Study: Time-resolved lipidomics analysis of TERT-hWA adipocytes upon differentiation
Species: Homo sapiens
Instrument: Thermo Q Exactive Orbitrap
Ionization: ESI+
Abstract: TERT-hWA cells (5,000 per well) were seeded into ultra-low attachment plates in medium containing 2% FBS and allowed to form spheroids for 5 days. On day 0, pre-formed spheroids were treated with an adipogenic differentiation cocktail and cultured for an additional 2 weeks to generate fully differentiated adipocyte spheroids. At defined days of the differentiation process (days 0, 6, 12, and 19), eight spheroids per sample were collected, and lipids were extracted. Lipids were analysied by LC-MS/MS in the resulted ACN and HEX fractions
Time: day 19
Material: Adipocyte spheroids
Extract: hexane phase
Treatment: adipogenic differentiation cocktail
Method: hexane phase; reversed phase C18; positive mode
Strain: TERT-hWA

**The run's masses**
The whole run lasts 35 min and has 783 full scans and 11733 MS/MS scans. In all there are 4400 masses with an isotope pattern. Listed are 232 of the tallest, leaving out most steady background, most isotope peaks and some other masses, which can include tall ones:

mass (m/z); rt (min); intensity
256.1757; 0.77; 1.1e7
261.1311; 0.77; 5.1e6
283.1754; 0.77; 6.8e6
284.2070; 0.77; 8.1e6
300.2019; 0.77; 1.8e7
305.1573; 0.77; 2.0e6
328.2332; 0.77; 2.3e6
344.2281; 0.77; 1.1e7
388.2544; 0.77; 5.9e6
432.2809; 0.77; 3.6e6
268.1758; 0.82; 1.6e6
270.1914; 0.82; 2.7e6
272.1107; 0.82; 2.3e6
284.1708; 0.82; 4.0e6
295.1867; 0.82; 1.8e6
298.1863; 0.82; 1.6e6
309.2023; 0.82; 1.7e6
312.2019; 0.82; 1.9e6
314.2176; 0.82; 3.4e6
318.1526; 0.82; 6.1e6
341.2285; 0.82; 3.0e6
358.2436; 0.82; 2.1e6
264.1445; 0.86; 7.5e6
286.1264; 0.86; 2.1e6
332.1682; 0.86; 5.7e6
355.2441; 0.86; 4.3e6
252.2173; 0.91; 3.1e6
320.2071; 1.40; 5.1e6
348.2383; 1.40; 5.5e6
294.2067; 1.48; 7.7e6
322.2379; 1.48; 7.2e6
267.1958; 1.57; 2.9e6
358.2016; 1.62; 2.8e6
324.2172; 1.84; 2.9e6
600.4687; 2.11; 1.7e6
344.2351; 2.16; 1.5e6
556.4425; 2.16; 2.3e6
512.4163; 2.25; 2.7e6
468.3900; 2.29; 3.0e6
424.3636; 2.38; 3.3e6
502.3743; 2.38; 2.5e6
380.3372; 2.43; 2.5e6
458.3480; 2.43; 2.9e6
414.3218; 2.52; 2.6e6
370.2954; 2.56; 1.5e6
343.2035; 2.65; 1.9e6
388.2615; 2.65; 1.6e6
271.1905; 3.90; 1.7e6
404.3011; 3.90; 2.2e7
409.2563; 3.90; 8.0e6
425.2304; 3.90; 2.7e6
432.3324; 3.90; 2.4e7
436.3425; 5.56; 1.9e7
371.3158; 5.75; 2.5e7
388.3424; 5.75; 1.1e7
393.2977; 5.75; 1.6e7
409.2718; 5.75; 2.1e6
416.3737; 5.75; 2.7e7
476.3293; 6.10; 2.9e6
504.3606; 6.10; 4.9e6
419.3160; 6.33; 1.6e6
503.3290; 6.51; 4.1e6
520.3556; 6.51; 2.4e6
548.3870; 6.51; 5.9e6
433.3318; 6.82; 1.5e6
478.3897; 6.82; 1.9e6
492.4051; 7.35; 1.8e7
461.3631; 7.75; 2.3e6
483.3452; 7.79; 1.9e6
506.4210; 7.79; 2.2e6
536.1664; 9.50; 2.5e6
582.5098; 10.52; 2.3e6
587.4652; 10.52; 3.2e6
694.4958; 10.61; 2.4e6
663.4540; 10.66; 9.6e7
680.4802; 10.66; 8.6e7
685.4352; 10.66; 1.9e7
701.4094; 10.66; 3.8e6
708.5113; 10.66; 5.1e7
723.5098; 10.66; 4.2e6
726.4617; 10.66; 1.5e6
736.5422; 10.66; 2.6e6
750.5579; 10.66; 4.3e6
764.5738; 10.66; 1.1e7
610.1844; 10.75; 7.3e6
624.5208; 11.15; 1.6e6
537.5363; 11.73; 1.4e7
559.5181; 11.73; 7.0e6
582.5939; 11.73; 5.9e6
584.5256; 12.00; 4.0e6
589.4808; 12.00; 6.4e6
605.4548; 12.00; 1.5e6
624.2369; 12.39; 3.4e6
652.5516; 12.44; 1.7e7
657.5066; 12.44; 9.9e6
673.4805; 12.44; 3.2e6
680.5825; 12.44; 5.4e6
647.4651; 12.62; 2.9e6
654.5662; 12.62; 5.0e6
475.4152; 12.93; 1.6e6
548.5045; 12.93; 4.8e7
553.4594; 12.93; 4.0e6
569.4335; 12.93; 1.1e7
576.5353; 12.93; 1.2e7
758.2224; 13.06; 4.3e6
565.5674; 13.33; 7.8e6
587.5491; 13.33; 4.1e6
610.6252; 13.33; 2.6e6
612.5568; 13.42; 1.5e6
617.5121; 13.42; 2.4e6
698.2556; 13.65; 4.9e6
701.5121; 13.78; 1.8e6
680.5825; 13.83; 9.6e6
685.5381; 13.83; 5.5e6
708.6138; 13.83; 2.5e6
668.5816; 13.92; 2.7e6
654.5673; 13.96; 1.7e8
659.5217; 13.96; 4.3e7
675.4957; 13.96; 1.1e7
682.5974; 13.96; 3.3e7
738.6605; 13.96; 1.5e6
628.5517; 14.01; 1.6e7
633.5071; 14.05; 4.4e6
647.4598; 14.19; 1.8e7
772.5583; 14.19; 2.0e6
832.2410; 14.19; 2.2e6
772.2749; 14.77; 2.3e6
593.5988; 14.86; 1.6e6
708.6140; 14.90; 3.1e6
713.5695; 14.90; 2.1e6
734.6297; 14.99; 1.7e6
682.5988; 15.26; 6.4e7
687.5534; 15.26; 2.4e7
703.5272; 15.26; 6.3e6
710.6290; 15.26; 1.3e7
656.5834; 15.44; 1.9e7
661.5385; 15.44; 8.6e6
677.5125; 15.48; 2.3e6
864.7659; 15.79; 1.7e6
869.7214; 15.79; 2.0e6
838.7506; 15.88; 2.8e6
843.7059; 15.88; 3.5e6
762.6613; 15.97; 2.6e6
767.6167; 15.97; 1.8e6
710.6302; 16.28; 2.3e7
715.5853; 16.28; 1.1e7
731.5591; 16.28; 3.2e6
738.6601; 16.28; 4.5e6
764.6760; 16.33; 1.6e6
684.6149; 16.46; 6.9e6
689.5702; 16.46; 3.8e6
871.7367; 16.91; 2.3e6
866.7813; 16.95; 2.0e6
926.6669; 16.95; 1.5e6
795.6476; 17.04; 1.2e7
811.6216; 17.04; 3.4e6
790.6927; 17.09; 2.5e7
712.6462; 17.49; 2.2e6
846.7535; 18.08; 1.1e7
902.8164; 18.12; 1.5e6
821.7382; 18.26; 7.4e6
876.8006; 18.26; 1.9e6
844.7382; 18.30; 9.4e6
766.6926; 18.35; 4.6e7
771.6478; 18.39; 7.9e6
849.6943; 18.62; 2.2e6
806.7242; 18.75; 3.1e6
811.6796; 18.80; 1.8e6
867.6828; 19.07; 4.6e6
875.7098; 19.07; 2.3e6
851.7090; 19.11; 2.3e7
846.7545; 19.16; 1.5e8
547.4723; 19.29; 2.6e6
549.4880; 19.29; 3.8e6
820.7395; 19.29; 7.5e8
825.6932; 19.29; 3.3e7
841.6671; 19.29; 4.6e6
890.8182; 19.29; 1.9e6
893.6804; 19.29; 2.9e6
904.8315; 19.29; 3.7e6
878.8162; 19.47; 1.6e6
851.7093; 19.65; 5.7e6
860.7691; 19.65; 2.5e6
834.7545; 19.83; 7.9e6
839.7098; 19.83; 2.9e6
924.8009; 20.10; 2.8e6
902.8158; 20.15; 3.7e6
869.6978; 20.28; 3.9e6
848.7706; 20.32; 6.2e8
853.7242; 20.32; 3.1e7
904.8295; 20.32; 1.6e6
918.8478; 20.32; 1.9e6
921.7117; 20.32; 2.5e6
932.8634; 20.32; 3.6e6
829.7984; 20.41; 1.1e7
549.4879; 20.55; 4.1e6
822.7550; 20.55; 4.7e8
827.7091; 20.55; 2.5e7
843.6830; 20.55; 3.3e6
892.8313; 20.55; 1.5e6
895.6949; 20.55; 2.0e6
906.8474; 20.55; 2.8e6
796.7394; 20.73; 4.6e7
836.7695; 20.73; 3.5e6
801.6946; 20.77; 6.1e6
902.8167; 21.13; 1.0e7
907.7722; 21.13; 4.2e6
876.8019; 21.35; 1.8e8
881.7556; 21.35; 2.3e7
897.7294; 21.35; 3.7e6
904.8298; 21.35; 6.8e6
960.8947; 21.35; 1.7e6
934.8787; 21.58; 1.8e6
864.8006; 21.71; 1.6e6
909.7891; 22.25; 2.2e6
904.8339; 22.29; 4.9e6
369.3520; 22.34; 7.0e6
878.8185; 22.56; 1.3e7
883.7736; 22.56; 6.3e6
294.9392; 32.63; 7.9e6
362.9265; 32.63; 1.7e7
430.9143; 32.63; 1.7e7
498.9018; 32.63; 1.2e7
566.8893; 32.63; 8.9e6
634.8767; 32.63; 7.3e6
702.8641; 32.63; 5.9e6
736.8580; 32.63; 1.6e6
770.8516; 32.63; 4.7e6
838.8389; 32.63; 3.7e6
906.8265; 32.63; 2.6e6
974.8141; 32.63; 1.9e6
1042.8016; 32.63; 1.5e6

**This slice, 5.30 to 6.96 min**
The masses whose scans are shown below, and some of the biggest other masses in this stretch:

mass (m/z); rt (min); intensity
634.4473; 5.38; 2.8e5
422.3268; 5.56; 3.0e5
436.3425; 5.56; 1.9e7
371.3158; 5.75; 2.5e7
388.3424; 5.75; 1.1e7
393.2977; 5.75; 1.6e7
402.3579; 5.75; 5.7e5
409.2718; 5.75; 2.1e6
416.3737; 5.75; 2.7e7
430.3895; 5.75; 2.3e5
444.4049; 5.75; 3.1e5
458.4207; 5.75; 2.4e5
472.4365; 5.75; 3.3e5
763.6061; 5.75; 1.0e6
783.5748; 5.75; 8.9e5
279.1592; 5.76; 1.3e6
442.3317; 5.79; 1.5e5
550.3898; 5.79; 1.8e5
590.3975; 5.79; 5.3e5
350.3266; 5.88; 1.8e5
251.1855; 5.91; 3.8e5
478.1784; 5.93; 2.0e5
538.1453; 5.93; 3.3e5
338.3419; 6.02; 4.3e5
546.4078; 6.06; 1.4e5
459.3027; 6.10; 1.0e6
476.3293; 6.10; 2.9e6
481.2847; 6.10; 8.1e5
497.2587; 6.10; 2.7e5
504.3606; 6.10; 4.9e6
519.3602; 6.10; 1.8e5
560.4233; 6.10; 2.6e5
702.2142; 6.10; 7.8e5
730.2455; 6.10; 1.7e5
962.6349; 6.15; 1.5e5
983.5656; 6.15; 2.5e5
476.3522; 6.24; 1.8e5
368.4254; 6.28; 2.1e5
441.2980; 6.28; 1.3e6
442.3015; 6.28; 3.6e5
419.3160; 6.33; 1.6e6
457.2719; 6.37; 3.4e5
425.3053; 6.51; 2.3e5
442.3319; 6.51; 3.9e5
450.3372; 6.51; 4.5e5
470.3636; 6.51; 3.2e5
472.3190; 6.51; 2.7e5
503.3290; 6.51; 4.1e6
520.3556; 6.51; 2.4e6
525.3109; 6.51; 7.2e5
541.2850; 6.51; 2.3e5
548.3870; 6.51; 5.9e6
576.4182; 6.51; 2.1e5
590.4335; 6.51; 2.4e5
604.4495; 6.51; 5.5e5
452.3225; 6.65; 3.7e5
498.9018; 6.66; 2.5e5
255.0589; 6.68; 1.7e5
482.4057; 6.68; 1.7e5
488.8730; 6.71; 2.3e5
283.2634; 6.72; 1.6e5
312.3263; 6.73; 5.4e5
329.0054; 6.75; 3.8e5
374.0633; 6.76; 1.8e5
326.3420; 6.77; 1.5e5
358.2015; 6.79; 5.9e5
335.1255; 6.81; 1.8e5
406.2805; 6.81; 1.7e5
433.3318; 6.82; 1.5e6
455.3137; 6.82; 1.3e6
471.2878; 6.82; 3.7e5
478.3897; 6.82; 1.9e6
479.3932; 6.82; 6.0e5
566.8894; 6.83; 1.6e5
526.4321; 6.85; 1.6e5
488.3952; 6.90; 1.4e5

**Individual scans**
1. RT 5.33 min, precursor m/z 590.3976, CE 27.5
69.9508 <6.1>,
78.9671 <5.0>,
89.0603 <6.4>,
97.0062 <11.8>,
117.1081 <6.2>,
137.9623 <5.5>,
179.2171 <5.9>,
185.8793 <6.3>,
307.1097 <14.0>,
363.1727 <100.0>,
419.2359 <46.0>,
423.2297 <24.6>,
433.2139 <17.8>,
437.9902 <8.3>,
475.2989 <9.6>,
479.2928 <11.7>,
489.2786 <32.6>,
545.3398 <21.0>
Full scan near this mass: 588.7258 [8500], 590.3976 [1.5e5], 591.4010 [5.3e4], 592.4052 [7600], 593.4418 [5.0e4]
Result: Precursor loses C2H7N to 545.3398. Low-mass fragments fit 89.0603 C4H9O2+. No confident formula. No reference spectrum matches.

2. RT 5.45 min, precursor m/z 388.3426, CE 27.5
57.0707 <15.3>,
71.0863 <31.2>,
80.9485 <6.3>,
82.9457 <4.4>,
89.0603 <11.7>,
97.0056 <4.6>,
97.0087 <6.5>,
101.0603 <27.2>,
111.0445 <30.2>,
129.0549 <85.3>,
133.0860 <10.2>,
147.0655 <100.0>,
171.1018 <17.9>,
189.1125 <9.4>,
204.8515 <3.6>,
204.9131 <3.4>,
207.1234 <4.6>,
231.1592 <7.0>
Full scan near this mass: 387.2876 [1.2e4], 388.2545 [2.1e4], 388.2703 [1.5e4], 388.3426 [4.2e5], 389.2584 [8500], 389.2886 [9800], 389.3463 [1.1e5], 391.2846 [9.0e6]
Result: Best structure, with high confidence: Di(2-ethylhexyl) adipate, CCCCC(CC)COC(=O)CCCCC(=O)OCC(CC)CCCC (C22H42O4, [M+NH4]+). Class: Fatty Acyls.
Chance of each structure for C22H42O4 [M+NH4]+: Di(2-ethylhexyl) adipate, CCCCC(CC)COC(=O)CCCCC(=O)OCC(CC)CCCC 91% | not listed 9%
Peak formulas, by exact mass: m/z 57.0707 C4H9+ (*CCCC) | m/z 71.0863 C5H11+ | m/z 101.0603 C5H9O2+ | m/z 111.0445 C6H7O2+ | m/z 129.0549 C6H9O3+ | m/z 147.0655 C6H11O4+ | m/z 171.1018 C9H15O3+ | m/z 189.1125 C9H17O4+ | m/z 231.1592 C12H23O4+

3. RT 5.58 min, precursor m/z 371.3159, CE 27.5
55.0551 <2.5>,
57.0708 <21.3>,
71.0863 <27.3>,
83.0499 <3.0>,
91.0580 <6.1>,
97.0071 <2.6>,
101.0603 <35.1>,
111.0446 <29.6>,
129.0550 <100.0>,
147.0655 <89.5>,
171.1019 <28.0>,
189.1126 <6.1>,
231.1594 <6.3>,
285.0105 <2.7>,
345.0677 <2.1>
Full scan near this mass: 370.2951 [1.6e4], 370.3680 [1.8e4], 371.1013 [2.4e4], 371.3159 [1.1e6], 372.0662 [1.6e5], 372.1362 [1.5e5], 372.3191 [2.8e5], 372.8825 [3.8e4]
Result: Comes out with scan 2, and the two masses fit one molecule, C22H42O4, as [M+NH4]+ there and [M+H]+ here. C22H42O4, [M+H]+: Di(2-ethylhexyl) adipate or an isomer (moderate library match). CCCCC(CC)COC(=O)CCCCC(=O)OCC(CC)CCCC.
Peak formulas, by exact mass: m/z 55.0551 C4H7+ | m/z 57.0708 C4H9+ | m/z 71.0863 C5H11+ | m/z 101.0603 C5H9O2+ | m/z 111.0446 C6H7O2+ | m/z 129.0550 C6H9O3+ | m/z 147.0655 C6H11O4+

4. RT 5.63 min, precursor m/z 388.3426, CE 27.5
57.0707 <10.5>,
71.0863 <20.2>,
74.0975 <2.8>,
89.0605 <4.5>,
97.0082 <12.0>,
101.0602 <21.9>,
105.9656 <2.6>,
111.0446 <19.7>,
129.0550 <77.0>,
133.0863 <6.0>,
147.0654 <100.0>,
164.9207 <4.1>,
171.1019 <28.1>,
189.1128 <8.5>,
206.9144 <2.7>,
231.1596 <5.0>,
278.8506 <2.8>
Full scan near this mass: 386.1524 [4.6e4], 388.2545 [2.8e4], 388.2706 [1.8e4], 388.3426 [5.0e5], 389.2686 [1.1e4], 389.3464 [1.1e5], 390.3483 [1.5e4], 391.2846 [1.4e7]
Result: Ion formula C22H46NO4+; adduct and structure open.
Peak formulas, by exact mass: m/z 57.0707 C4H9+ | m/z 71.0863 C5H11+ | m/z 101.0602 C5H9O2+ | m/z 111.0446 C6H7O2+ | m/z 129.0550 C6H9O3+ | m/z 147.0654 C6H11O4+ | m/z 171.1019 C9H15O3+ | m/z 189.1128 C9H17O4+ | m/z 231.1596 C12H23O4+

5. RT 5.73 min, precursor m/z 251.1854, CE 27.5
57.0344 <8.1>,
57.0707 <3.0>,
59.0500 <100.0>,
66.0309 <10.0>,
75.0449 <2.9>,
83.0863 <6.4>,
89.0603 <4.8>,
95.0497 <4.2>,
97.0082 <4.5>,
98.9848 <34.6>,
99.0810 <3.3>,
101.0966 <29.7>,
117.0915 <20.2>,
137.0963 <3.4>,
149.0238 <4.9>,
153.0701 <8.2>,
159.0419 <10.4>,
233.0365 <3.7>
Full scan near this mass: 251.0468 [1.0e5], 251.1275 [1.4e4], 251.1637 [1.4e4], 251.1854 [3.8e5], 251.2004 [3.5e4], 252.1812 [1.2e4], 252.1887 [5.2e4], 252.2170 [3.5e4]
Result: Likely formula C12H26O5 ([M+H]+, ion C12H27O5+).
Chance of each structure for C12H26O5 [M+H]+: Tetrapropylene glycol, CC(O)COC(C)COC(C)COC(C)CO 31% | 1-[2-[2-(2-hydroxypropoxy)propoxy]propoxy]propan-2-ol, CC(O)COCC(C)OCC(C)OCC(C)O 6% | 3-[3-[3-(3-hydroxypropoxy)propoxy]propoxy]propan-1-ol, OCCCOCCCOCCCOCCCO 5% | CC(O)COC(C)COCC(C)OCC(C)O 3% | not listed 55%
Peak formulas, by exact mass: m/z 57.0344 C3H5O+ | m/z 59.0500 C3H7O+ | m/z 83.0863 C6H11+ | m/z 89.0603 C4H9O2+ | m/z 95.0497 C6H7O+ | m/z 101.0966 C6H13O+ | m/z 117.0915 C6H13O2+

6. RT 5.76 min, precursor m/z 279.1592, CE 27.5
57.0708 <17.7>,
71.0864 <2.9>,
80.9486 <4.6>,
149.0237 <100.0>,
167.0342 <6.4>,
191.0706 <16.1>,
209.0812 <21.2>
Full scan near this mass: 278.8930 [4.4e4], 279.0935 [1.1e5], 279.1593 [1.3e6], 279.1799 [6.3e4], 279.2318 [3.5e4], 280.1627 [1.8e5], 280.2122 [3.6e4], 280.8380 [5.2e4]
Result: Likely formula C16H22O4 ([M+H]+, ion C16H23O4+).
Chance of each structure for C16H22O4 [M+H]+: 2-O-pentan-2-yl 1-O-propyl benzene-1,2-dicarboxylate, CCCOC(=O)c1ccccc1C(=O)OC(C)CCC 6% | Dibutyl phthalate, CCCCOC(=O)c1ccccc1C(=O)OCCCC 4% | Diisobutyl phthalate, CC(C)COC(=O)c1ccccc1C(=O)OCC(C)C 3% | not listed 87%
Peak formulas, by exact mass: m/z 57.0708 C4H9+ | m/z 149.0237 C8H5O3+ | m/z 167.0342 C8H7O4+ | m/z 191.0706 C11H11O3+ (loss of C5H12O) | m/z 209.0812 C11H13O4+ (loss of C5H10)

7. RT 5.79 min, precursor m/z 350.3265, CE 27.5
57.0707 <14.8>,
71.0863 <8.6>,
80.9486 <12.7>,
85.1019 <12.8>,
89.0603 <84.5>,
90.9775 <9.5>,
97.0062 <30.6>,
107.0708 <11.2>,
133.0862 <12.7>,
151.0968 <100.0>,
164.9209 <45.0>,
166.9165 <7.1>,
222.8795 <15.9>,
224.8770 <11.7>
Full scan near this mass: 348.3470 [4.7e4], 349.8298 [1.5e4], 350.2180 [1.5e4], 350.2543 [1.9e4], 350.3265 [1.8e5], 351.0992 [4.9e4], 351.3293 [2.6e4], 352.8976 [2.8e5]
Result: Likely formula C19H40O4 ([M+NH4]+, ion C19H44NO4+).
Chance of each structure for C19H40O4 [M+NH4]+: 2-[2-(2-tridecoxyethoxy)ethoxy]ethanol, CCCCCCCCCCCCCOCCOCCOCCO 49% | 2-[2-(2-tridecan-2-yloxyethoxy)ethoxy]ethanol, CCCCCCCCCCCC(C)OCCOCCOCCO 5% | not listed 46%
Peak formulas, by exact mass: m/z 57.0707 C4H9+ | m/z 71.0863 C5H11+ | m/z 85.1019 C6H13+ | m/z 107.0708 C4H11O3+ | m/z 151.0968 C6H15O4+

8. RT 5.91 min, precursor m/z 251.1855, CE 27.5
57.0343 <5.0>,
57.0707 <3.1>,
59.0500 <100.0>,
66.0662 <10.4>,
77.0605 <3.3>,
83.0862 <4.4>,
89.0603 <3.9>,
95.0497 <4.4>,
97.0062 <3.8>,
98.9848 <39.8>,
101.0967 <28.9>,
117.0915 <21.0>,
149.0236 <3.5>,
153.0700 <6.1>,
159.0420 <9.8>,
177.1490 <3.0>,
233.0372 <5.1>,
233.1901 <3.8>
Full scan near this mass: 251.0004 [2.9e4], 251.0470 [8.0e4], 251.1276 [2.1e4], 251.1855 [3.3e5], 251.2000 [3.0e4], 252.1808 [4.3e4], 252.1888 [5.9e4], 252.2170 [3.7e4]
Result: Likely formula C12H26O5 ([M+H]+, ion C12H27O5+). Class: Organooxygen compounds.
Chance of each structure for C12H26O5 [M+H]+: Tetrapropylene glycol, CC(O)COC(C)COC(C)COC(C)CO 31% | 1-[2-[2-(2-hydroxypropoxy)propoxy]propoxy]propan-2-ol, CC(O)COCC(C)OCC(C)OCC(C)O 6% | 3-[3-[3-(3-hydroxypropoxy)propoxy]propoxy]propan-1-ol, OCCCOCCCOCCCOCCCO 5% | CC(O)COC(C)COCC(C)OCC(C)O 3% | not listed 55%
Peak formulas, by exact mass: m/z 57.0343 C3H5O+ | m/z 59.0500 C3H7O+ | m/z 83.0862 C6H11+ | m/z 95.0497 C6H7O+ | m/z 101.0967 C6H13O+ | m/z 117.0915 C6H13O2+

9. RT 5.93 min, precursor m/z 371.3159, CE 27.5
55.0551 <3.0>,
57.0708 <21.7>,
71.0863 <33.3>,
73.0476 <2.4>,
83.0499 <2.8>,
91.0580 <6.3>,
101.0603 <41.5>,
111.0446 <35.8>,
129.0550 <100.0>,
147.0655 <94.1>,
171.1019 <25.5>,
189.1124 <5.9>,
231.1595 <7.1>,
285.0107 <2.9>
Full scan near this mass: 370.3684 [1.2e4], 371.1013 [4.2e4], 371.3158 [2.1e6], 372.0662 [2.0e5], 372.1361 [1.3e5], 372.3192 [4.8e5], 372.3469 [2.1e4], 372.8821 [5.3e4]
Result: This mass peaks at the same time as that of scan 2, and the two masses fit one molecule, C22H42O4, as [M+NH4]+ there and [M+H]+ here. [M+H]+ of C22H42O4. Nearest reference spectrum Di(2-ethylhexyl) adipate, CCCCC(CC)COC(=O)CCCCC(=O)OCC(CC)CCCC; the fit is partial, so an isomer is as likely.
Peak formulas, by exact mass: m/z 55.0551 C4H7+ | m/z 57.0708 C4H9+ | m/z 71.0863 C5H11+ | m/z 101.0603 C5H9O2+ | m/z 111.0446 C6H7O2+ | m/z 129.0550 C6H9O3+ | m/z 147.0655 C6H11O4+

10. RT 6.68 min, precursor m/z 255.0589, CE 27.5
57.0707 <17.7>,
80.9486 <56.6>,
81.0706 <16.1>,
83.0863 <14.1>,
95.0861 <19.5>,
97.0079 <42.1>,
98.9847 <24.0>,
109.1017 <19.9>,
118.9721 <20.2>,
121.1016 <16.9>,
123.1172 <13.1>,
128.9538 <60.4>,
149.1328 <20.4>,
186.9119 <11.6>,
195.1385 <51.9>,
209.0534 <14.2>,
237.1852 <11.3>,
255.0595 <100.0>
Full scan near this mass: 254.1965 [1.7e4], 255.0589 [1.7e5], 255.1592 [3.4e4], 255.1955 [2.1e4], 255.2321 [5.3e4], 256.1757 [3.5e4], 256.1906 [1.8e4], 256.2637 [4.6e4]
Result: Precursor loses CH2O2 to 209.0534. No confident formula. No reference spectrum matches.

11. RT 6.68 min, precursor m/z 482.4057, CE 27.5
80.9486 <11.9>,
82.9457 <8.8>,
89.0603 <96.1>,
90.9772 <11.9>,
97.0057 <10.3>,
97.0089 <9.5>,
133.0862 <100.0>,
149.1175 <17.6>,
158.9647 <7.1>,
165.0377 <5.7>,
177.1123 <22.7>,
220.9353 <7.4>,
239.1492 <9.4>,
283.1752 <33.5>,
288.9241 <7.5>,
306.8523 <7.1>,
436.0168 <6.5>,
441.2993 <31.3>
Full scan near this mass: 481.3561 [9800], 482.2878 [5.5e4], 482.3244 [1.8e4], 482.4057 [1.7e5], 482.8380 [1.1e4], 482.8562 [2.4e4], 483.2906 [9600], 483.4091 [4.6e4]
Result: Likely formula C25H52O7 ([M+NH4]+, ion C25H56NO7+). This scan alone may not settle the call.
Chance of each structure for C25H52O7 [M+NH4]+: CCCCCCCCCCCCCOCCOCCOCCOCCOCCOCCO 27% | CCCCCCCCCCCC(C)OCCOCCOCCOCCOCCOCCO (in silico) 4% | not listed 69%
Peak formulas, by exact mass: m/z 149.1175 C7H17O3+ | m/z 239.1492 C10H23O6+

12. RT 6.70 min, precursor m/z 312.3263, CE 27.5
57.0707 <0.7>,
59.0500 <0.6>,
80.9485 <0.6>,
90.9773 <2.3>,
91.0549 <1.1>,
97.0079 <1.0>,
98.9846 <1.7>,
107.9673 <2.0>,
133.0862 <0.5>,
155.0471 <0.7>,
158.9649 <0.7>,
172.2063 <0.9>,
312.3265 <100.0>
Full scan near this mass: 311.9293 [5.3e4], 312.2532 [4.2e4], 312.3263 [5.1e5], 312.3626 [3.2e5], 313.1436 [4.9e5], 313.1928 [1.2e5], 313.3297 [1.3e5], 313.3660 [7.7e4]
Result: Ion formula probably C20H42NO+. This scan alone may not settle the call.

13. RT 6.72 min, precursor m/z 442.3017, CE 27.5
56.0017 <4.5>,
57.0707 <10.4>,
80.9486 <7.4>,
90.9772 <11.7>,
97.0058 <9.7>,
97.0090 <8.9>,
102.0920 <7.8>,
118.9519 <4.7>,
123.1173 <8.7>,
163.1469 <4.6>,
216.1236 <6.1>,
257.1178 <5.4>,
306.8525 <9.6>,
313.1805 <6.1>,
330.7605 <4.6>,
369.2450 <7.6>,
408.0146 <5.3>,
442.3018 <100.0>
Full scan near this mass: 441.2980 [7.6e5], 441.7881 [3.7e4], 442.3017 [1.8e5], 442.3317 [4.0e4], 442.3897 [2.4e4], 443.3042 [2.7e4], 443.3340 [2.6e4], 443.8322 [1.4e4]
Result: Ion formula C26H42NaO4+; adduct and structure open. What was isolated is the M+1 isotope of that ion.

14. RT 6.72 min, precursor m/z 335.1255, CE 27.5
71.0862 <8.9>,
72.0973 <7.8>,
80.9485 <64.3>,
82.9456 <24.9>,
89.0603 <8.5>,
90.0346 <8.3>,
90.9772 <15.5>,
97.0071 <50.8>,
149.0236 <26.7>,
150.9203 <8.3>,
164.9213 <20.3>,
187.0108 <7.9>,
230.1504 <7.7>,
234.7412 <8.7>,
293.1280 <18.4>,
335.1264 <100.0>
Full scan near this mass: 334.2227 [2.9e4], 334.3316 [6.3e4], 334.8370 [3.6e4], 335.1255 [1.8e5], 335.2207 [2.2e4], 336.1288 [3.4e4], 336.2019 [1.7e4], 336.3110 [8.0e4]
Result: Ion formula C19H20NaO4+; adduct and structure open. Another ion of the same compound would help confirm this. Some main peaks are unassigned, so the spectrum may be mixed.

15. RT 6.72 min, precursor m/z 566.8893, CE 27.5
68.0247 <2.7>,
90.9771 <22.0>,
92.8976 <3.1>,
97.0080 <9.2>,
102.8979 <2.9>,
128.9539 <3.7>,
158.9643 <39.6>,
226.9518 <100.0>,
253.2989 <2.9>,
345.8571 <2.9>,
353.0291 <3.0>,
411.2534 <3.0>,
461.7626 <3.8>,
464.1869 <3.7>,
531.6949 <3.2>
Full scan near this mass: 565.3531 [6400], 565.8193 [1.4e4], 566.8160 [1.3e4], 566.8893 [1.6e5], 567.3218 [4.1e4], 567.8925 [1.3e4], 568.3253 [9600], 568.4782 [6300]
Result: Reads as salt cluster ion.

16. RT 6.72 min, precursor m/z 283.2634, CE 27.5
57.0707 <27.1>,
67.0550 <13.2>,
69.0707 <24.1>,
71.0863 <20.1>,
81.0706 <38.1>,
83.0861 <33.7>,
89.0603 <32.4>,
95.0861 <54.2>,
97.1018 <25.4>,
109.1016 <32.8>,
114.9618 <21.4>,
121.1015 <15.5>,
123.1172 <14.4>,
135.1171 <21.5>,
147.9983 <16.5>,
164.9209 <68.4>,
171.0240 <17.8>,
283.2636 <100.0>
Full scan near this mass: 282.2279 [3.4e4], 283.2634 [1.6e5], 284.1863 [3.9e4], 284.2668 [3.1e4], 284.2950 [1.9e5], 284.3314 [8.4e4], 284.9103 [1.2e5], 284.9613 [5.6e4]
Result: Likely formula C18H34O2 ([M+H]+, ion C18H35O2+).
Peak formulas, by exact mass: m/z 57.0707 C4H9+ | m/z 67.0550 C5H7+ | m/z 69.0707 C5H9+ | m/z 71.0863 C5H11+ | m/z 81.0706 C6H9+ | m/z 83.0861 C6H11+ | m/z 95.0861 C7H11+ | m/z 97.1018 C7H13+ | m/z 109.1016 C8H13+ | m/z 121.1015 C9H13+ | m/z 123.1172 C9H15+ | m/z 135.1171 C10H15+ | m/z 283.2636 C18H35O2+ precursor

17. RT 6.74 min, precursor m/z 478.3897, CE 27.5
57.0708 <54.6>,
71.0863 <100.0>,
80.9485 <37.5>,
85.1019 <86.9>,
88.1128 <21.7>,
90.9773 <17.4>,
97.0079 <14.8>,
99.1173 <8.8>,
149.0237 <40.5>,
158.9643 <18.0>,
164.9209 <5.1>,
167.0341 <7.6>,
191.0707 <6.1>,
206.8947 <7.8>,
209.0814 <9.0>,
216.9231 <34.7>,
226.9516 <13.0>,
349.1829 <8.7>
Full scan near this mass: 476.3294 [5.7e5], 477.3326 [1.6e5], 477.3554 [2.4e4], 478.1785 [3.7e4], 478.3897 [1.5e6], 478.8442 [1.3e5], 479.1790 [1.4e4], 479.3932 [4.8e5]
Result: Ion formula probably C29H52NO4+.
Peak formulas, by exact mass: m/z 57.0708 C4H9+ | m/z 71.0863 C5H11+ | m/z 85.1019 C6H13+ | m/z 99.1173 C7H15+ | m/z 149.0237 C8H5O3+ | m/z 167.0341 C8H7O4+ | m/z 191.0707 C11H11O3+ | m/z 209.0814 C11H13O4+

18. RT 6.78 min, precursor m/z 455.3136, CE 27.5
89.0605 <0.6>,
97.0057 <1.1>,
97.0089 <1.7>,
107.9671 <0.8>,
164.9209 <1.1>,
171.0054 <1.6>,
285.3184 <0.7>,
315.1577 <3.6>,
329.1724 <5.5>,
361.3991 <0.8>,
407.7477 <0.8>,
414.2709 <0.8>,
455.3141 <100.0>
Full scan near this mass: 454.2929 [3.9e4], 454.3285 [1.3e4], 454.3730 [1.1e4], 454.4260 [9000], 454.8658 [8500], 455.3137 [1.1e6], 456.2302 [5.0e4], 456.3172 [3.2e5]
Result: Ion formula C27H44NaO4+; adduct and structure open.

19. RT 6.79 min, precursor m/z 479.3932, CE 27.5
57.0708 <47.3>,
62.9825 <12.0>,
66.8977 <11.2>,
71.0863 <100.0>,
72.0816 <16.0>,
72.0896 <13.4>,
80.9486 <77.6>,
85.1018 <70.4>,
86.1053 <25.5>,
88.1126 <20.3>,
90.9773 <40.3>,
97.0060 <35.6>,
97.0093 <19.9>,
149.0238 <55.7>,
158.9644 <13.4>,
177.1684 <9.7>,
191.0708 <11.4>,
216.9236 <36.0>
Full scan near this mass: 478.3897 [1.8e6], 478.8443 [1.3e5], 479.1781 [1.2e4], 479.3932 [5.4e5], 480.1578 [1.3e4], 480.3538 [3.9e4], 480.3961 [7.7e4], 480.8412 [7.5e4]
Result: Ion formula probably C29H52NO4+. What was isolated is the M+1 isotope of that ion.

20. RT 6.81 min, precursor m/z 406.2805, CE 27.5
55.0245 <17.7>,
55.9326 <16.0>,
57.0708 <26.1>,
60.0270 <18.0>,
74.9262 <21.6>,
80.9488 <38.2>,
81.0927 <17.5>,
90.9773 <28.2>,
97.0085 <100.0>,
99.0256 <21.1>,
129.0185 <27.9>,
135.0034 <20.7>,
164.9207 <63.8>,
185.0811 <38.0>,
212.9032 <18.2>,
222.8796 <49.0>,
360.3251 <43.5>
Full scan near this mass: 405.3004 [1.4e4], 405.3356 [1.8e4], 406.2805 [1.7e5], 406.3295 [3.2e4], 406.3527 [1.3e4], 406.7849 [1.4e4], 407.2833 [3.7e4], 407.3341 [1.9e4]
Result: Ion formula probably C20H40NO7+. This spectrum alone may not be enough to confirm it. Some main peaks are unassigned, so the spectrum may be mixed.

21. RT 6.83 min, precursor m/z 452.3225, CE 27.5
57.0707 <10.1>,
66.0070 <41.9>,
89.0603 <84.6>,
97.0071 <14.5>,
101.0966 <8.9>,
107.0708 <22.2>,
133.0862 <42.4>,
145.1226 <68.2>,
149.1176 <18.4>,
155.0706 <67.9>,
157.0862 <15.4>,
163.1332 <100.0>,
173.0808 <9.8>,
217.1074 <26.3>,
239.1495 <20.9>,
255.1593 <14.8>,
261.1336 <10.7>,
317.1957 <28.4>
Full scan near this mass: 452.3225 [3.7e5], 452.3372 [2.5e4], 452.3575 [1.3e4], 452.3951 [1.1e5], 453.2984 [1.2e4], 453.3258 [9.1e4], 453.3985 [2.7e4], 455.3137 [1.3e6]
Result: Likely Bis[2-(2-butoxyethoxy)ethyl] hexandioate, CCCCOCCOCCOC(=O)CCCCC(=O)OCCOCCOCCCC (C22H42O8, [M+NH4]+).
Chance of each structure for C22H42O8 [M+NH4]+: Bis[2-(2-butoxyethoxy)ethyl] hexandioate, CCCCOCCOCCOC(=O)CCCCC(=O)OCCOCCOCCCC 71% | not listed 29%
Peak formulas, by exact mass: m/z 57.0707 C4H9+ (*CCCC) | m/z 89.0603 C4H9O2+ | m/z 101.0966 C6H13O+ (*CCOCCCC) | m/z 107.0708 C4H11O3+ | m/z 133.0862 C6H13O3+ | m/z 145.1226 C8H17O2+ (*CCOCCOCCCC) | m/z 149.1176 C7H17O3+ | m/z 155.0706 C8H11O3+ | m/z 157.0862 C8H13O3+ | m/z 163.1332 C8H19O3+ (*OCCOCCOCCCC) | m/z 173.0808 C8H13O4+ | m/z 217.1074 C10H17O5+ | m/z 239.1495 C10H23O6+

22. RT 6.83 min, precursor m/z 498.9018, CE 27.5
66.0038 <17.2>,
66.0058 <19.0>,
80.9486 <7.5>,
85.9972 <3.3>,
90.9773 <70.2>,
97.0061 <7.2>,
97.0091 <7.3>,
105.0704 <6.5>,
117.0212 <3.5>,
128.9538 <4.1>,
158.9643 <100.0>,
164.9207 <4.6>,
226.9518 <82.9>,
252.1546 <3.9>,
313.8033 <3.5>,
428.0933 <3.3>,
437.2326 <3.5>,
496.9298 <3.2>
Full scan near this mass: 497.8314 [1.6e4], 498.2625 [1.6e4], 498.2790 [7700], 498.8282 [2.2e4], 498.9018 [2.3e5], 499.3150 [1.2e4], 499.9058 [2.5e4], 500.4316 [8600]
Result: Reads as salt cluster ion.

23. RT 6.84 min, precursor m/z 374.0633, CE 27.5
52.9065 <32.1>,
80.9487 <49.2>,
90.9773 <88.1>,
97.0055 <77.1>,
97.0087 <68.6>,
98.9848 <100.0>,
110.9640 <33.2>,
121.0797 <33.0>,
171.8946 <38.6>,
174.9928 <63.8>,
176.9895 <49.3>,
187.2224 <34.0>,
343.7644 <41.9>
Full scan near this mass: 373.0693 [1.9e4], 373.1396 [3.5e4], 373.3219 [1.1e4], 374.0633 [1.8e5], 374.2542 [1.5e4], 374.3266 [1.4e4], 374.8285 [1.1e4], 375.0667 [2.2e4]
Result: Reads as inorganic or metal-containing ion. This scan alone may not settle the call.

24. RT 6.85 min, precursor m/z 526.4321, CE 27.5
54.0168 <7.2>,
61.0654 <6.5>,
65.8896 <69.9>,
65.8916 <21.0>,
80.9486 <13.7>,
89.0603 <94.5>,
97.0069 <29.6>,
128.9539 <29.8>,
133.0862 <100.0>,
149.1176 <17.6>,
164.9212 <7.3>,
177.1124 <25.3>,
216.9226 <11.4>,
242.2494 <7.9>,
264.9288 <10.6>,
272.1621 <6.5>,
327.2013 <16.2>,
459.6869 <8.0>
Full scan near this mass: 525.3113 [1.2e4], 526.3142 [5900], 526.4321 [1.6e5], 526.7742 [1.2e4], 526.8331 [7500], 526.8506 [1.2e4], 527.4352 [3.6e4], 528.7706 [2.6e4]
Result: Ion formula probably C27H60NO8+. This spectrum alone may not be enough to confirm it.
Chance of each structure for C27H56O8 [M+NH4]+: CCCCCCCCCCCCCOCCOCCOCCOCCOCCOCCOCCO 22% | CC(C)CCCCCCCCCCOCCOCCOCCOCCOCCOCCOCCO 5% | not listed 73%
Peak formulas, by exact mass: m/z 61.0654 C3H9O+ | m/z 149.1176 C7H17O3+ | m/z 242.2494 C15H32NO+

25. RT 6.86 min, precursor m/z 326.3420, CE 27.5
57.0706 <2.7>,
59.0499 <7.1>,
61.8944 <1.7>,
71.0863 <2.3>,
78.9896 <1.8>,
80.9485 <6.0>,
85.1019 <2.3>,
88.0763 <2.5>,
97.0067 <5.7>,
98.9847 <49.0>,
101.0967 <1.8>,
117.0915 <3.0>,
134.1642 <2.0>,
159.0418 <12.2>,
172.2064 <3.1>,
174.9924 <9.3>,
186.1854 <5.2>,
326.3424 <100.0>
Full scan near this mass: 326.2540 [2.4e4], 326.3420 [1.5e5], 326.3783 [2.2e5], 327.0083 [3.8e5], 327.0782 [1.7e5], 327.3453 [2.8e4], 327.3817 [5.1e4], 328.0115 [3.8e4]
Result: Ion formula probably C21H44NO+. This spectrum alone may not be enough to confirm it. The spectrum may be mixed.

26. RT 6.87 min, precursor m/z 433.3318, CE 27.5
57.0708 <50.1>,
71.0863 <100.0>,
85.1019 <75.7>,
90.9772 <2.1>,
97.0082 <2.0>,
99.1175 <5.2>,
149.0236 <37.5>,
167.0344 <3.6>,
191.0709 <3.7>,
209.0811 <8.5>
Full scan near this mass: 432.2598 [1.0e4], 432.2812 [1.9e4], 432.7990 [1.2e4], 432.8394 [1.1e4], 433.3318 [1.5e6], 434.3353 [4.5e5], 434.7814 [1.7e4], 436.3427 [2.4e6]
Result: Elutes with scan 18, and the two masses fit one molecule, C27H44O4, as [M+Na]+ there and [M+H]+ here. The ion is then C27H45O4+.
Chance of each structure for C27H44O4 [M+H]+: CC(C)CCCCCCCOC(=O)c1ccccc1C(=O)OCCCCCCC(C)C 14% | 2-O-decyl 1-O-nonyl benzene-1,2-dicarboxylate, CCCCCCCCCCOC(=O)c1ccccc1C(=O)OCCCCCCCCC 9% | not listed 77%
Peak formulas, by exact mass: m/z 57.0708 C4H9+ | m/z 71.0863 C5H11+ | m/z 85.1019 C6H13+ | m/z 99.1175 C7H15+ | m/z 149.0236 C8H5O3+ | m/z 209.0811 C11H13O4+

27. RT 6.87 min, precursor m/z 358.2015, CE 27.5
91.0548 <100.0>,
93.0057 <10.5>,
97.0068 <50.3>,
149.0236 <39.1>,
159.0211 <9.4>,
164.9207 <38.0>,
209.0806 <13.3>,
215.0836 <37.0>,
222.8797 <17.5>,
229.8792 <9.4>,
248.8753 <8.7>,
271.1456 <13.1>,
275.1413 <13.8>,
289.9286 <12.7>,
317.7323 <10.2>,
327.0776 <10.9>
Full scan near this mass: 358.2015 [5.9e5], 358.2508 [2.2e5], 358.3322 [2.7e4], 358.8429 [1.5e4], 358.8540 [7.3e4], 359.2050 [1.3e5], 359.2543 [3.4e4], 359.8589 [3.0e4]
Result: Ion formula probably C21H28NO4+. This scan alone may not settle the call.

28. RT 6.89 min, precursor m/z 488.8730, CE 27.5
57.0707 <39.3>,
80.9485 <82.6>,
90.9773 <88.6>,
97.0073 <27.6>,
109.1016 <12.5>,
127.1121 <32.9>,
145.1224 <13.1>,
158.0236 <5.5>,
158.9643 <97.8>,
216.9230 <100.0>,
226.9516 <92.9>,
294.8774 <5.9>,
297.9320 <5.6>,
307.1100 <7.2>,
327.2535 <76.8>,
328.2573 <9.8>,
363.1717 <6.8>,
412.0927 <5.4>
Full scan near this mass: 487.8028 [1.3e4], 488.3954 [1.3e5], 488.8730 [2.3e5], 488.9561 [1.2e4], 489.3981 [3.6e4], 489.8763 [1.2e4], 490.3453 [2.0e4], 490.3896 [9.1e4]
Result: Probably not a sample metabolite as such: salt cluster ion, C6O6ClF9Na5+.

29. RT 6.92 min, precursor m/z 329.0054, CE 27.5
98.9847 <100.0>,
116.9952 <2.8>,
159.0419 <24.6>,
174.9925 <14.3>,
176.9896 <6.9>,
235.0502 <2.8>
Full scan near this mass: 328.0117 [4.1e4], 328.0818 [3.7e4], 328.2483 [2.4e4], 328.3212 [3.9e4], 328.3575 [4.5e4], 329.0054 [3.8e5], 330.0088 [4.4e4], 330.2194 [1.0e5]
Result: Ion formula probably C9H19Cl3O4P+. What was isolated is the M+2 isotope of that ion.

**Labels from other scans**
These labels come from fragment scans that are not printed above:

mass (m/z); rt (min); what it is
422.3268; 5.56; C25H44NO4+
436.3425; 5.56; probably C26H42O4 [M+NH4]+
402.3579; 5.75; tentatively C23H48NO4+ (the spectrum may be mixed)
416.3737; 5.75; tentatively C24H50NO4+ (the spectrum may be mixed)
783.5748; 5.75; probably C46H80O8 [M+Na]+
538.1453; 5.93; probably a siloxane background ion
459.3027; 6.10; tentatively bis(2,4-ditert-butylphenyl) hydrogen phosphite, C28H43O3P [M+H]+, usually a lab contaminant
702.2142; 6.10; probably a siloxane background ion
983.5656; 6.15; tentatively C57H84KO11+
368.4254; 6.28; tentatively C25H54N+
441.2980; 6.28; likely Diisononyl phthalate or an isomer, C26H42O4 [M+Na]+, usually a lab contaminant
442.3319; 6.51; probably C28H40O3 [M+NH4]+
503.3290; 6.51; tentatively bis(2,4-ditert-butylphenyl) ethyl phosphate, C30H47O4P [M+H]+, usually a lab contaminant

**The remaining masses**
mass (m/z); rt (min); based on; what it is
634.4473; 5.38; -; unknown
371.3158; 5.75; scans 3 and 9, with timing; probably [M+H]+ of the molecule that gives 388.3424 (Di(2-ethylhexyl) adipate), usually a lab contaminant
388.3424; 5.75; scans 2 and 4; Di(2-ethylhexyl) adipate, C22H42O4 [M+NH4]+, usually a lab contaminant
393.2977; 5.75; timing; probably [M+Na]+ of the molecule that gives 388.3424 (Di(2-ethylhexyl) adipate), usually a lab contaminant
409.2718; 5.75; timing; probably [M+K]+ of the molecule that gives 388.3424 (Di(2-ethylhexyl) adipate), usually a lab contaminant
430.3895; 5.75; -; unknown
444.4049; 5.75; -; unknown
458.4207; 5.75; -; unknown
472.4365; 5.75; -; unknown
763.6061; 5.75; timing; probably [2M+Na]+ of the molecule that gives 388.3424 (Di(2-ethylhexyl) adipate), usually a lab contaminant
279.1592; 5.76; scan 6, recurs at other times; probably C16H22O4 [M+H]+ (perhaps background, or a peak's tail)
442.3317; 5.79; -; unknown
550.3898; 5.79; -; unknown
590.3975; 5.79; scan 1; unknown
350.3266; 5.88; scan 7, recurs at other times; probably C19H40O4 [M+NH4]+ (perhaps background, or a peak's tail)
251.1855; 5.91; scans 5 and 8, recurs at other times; probably C12H26O5 [M+H]+ (perhaps background, or a peak's tail)
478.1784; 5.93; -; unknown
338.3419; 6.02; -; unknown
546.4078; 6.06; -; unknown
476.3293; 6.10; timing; probably [M+NH4]+ of the molecule that gives 459.3027 (C28H43O3P), usually a lab contaminant
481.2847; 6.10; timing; probably [M+Na]+ of the molecule that gives 459.3027 (C28H43O3P), usually a lab contaminant
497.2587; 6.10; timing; probably [M+K]+ of the molecule that gives 459.3027 (C28H43O3P), usually a lab contaminant
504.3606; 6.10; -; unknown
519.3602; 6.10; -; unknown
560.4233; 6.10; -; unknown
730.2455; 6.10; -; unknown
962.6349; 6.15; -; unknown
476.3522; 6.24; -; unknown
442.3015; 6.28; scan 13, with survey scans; probably an isotope peak of 441.2980
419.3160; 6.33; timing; probably [M+H]+ of the molecule that gives 441.2980 (likely Diisononyl phthalate or an isomer), usually a lab contaminant
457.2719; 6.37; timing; probably [M+K]+ of the molecule that gives 441.2980 (likely Diisononyl phthalate or an isomer), usually a lab contaminant
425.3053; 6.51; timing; probably [M+H]+ of the molecule that gives 442.3319 (C28H40O3)
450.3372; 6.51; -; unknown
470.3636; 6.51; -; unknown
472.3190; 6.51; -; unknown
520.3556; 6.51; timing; probably [M+NH4]+ of the molecule that gives 503.3290 (tentatively bis(2,4-ditert-butylphenyl) ethyl phosphate), usually a lab contaminant
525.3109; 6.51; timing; probably [M+Na]+ of the molecule that gives 503.3290 (tentatively bis(2,4-ditert-butylphenyl) ethyl phosphate), usually a lab contaminant
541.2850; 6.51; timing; probably [M+K]+ of the molecule that gives 503.3290 (tentatively bis(2,4-ditert-butylphenyl) ethyl phosphate), usually a lab contaminant
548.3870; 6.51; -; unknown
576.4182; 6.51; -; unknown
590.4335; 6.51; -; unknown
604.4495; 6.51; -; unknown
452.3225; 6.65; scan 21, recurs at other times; likely Bis[2-(2-butoxyethoxy)ethyl] hexandioate, C22H42O8 [M+NH4]+, usually a lab contaminant (perhaps background, or a peak's tail)
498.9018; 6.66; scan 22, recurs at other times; probably a salt cluster ion (perhaps background, or a peak's tail)
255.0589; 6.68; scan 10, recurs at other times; unknown (perhaps background, or a peak's tail)
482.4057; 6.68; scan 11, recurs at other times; probably C25H52O7 [M+NH4]+ (perhaps background, or a peak's tail)
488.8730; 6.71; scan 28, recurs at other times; probably a salt cluster ion (perhaps background, or a peak's tail)
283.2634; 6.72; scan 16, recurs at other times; probably C18H34O2 [M+H]+ (perhaps background, or a peak's tail)
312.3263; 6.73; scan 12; tentatively C20H42NO+
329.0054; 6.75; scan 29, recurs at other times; perhaps an isotope peak of C9H19Cl3O4P+ (perhaps background, or a peak's tail)
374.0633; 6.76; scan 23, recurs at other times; probably an inorganic or metal-containing ion (perhaps background, or a peak's tail)
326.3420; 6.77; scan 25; tentatively C21H44NO+ (the spectrum may be mixed)
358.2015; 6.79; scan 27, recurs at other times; tentatively C21H28NO4+ (perhaps background, or a peak's tail)
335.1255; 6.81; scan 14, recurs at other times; probably C19H20NaO4+ (the spectrum may be mixed) (perhaps background, or a peak's tail)
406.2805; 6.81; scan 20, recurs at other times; tentatively C20H40NO7+ (the spectrum may be mixed) (perhaps background, or a peak's tail)
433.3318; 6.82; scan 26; probably C27H44O4 [M+H]+
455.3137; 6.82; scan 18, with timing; probably [M+Na]+ of the molecule that gives 433.3318 (C27H44O4)
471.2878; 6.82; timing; probably [M+K]+ of the molecule that gives 433.3318 (C27H44O4)
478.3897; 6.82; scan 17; tentatively C29H52NO4+
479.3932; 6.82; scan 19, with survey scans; probably an isotope peak of 478.3897
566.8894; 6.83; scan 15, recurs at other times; probably a salt cluster ion (perhaps background, or a peak's tail)
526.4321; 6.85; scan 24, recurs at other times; tentatively C27H60NO8+ (perhaps background, or a peak's tail)
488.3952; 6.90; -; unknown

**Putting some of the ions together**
- At 5.75 min, 5 masses probably come from one molecule, Di(2-ethylhexyl) adipate (C22H42O4), usually a lab contaminant: 388.3424 [M+NH4]+, 371.3158 [M+H]+, 393.2977 [M+Na]+, 409.2718 [M+K]+ and 763.6061 [2M+Na]+.
- At 6.10 min, 4 masses probably come from one molecule, tentatively bis(2,4-ditert-butylphenyl) hydrogen phosphite (C28H43O3P), usually a lab contaminant: 459.3027 [M+H]+, 481.2847 [M+Na]+, 476.3293 [M+NH4]+ and 497.2587 [M+K]+.
- At 6.28 min, 3 masses probably come from one molecule, likely Diisononyl phthalate or an isomer (C26H42O4), usually a lab contaminant: 441.2980 [M+Na]+, 419.3160 [M+H]+ and 457.2719 [M+K]+.
- At 6.51 min, 4 masses probably come from one molecule, tentatively bis(2,4-ditert-butylphenyl) ethyl phosphate (C30H47O4P), usually a lab contaminant: 503.3290 [M+H]+, 525.3109 [M+Na]+, 520.3556 [M+NH4]+ and 541.2850 [M+K]+.
- At 6.51 min, 2 masses probably come from one molecule, C28H40O3: 442.3319 [M+NH4]+ and 425.3053 [M+H]+.
- At 6.82 min, 3 masses probably come from one molecule, C27H44O4: 433.3318 [M+H]+, 455.3137 [M+Na]+ and 471.2878 [M+K]+.